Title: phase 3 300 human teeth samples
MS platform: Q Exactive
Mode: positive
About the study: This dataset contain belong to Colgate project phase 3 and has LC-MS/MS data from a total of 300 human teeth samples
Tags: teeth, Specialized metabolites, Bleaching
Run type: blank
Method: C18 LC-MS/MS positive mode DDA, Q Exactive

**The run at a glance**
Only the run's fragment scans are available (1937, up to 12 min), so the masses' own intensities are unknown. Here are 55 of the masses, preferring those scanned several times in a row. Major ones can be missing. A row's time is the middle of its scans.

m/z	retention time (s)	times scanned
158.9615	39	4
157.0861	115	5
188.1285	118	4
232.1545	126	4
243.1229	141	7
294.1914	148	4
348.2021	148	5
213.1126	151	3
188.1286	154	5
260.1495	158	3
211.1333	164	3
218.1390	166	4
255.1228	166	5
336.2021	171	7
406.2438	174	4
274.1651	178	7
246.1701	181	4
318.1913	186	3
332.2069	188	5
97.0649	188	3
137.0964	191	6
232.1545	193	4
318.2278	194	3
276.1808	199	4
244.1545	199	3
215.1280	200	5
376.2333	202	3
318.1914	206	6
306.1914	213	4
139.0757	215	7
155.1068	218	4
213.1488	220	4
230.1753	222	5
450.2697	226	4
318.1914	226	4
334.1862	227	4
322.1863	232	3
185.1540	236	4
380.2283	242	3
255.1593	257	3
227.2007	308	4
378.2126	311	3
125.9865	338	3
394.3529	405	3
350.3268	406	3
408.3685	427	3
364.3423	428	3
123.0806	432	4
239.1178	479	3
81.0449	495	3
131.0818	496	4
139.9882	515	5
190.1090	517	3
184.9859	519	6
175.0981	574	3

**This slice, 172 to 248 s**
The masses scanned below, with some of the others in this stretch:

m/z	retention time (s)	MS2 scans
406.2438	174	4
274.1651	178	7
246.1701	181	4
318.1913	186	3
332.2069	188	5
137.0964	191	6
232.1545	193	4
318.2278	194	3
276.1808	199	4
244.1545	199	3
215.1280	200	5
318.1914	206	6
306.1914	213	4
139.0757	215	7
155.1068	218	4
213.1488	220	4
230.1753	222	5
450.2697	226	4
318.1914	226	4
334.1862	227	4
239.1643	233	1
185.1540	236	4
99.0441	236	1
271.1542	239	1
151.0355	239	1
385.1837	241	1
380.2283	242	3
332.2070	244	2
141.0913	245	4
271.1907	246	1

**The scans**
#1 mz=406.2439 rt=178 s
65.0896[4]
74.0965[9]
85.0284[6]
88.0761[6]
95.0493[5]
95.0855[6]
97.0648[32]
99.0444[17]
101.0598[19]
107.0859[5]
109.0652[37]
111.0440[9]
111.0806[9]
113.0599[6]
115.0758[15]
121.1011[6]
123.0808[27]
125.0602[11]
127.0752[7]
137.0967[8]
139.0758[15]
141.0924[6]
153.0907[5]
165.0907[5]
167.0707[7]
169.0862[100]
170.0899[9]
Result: Ion C19H36NO8+, likely [M+NH4]+ of C19H32O8; structure open. (p = 0.96)

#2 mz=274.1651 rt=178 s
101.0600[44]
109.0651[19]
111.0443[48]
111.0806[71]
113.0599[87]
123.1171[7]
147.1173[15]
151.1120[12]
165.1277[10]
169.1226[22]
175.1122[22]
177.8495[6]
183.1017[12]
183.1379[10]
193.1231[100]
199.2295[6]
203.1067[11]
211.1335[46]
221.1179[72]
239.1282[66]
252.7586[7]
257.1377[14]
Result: Ion formula C13H24NO5+; adduct and structure open. (p = 1.00)

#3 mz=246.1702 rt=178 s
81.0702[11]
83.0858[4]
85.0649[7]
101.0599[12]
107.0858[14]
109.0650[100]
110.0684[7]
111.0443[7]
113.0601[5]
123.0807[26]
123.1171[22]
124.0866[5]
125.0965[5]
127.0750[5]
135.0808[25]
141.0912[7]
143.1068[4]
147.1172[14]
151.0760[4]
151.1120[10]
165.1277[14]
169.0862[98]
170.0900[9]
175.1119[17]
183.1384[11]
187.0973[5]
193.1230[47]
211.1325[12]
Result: Ion C12H24NO4+, likely [M+NH4]+ of C12H20O4; structure open. (p = 0.97)

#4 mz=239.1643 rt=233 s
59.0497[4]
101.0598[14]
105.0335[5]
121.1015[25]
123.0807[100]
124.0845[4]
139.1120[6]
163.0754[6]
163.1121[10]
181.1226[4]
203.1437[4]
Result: Ion C14H23O3+, likely [M+H]+ of C14H22O3; structure open. (p = 0.85)

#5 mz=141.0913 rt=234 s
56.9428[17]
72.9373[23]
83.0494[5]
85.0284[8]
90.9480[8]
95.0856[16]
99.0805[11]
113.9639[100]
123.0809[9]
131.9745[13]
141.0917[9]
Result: Ion C8H13O2+, likely [M+H]+ of C8H12O2; structure open. Much of the strong signal is not assigned to this ion.

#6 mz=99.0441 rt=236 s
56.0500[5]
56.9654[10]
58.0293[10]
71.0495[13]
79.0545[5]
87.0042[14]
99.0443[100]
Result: Tentative composition C5H7O2+.

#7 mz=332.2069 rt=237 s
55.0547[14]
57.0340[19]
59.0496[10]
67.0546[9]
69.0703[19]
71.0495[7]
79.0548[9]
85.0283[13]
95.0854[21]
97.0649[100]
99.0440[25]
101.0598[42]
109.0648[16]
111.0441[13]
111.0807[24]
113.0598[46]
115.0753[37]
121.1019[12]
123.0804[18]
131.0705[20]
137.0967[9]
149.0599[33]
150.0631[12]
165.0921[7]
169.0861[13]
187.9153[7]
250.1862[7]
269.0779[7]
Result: Fragment formulas: 115.0753 C6H11O2+, 113.0598 C6H9O2+, 101.0598 C5H9O2+, 97.0649 C6H9O+. Ion C16H30NO6+, likely [M+NH4]+ of C16H26O6; structure open. (p = 0.87)

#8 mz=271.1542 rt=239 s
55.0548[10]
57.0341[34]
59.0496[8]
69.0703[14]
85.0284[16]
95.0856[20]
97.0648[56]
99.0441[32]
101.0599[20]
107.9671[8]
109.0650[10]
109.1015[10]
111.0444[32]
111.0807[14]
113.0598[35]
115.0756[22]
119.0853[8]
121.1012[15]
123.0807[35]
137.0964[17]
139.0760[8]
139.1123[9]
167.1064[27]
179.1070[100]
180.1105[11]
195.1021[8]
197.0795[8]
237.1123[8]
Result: Ion C14H23O5+, likely [M+H]+ of C14H22O5; structure open. (p = 0.86)

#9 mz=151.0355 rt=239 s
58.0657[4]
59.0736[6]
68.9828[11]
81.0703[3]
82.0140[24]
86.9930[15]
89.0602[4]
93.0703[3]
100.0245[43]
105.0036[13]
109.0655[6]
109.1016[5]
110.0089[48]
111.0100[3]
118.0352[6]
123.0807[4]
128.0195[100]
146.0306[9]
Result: Probably not a sample metabolite as such: magnesium adduct ion, MgC5H7N2O2+. (p = 0.79)

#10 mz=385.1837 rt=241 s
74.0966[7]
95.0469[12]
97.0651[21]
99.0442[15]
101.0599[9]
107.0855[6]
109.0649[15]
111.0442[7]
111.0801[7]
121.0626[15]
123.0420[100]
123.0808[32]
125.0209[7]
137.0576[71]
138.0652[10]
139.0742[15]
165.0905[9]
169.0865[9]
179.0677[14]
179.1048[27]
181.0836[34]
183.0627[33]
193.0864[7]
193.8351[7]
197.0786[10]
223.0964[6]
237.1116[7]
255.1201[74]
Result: Ion C17H30NaO8+, likely [M+Na]+ of C17H30O8; structure open. This ion alone may not settle the call. (p = 0.86)

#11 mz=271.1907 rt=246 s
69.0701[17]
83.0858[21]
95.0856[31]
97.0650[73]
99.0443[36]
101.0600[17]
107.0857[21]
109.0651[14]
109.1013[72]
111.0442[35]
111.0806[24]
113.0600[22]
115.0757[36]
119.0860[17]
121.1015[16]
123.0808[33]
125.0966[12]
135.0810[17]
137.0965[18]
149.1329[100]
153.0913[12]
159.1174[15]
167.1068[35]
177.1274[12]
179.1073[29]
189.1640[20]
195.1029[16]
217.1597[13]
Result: Ion C15H27O4+, likely [M+H]+ of C15H26O4; structure open. (p = 0.83)

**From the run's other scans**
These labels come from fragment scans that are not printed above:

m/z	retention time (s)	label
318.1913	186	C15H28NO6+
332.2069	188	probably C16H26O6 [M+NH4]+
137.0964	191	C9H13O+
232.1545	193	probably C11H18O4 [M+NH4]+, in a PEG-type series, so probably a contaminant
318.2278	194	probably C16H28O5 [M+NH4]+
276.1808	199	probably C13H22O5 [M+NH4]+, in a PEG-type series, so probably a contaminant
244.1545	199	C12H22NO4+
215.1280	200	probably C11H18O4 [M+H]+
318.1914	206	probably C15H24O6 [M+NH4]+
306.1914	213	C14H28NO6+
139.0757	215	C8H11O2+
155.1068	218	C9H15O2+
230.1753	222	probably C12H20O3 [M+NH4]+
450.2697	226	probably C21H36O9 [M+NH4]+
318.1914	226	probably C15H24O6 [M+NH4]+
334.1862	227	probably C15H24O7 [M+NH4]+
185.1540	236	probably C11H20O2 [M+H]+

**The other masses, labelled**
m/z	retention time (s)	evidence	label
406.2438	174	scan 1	probably C19H32O8 [M+NH4]+
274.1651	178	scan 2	C13H24NO5+
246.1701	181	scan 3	probably C12H20O4 [M+NH4]+
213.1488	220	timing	probably [M+H]+ of the molecule that gives 230.1753 (C12H20O3)
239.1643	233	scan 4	probably C14H22O3 [M+H]+
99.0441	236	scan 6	tentatively C5H7O2+
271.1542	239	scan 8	probably C14H22O5 [M+H]+
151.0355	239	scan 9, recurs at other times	probably a magnesium adduct ion (perhaps background, or a peak's tail)
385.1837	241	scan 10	probably C17H30O8 [M+Na]+
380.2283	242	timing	probably [M+NH4]+ of the molecule that gives 385.1837 (C17H30O8)
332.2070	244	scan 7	probably C16H26O6 [M+NH4]+
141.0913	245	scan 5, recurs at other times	probably C8H12O2 [M+H]+ (the spectrum may be mixed) (perhaps background, or a peak's tail)
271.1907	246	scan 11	probably C15H26O4 [M+H]+

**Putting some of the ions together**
- At 222 s, 2 masses probably come from one molecule, C12H20O3: 230.1753 [M+NH4]+ and 213.1488 [M+H]+.
- At 241 s, 2 masses probably come from one molecule, C17H30O8: 385.1837 [M+Na]+ and 380.2283 [M+NH4]+.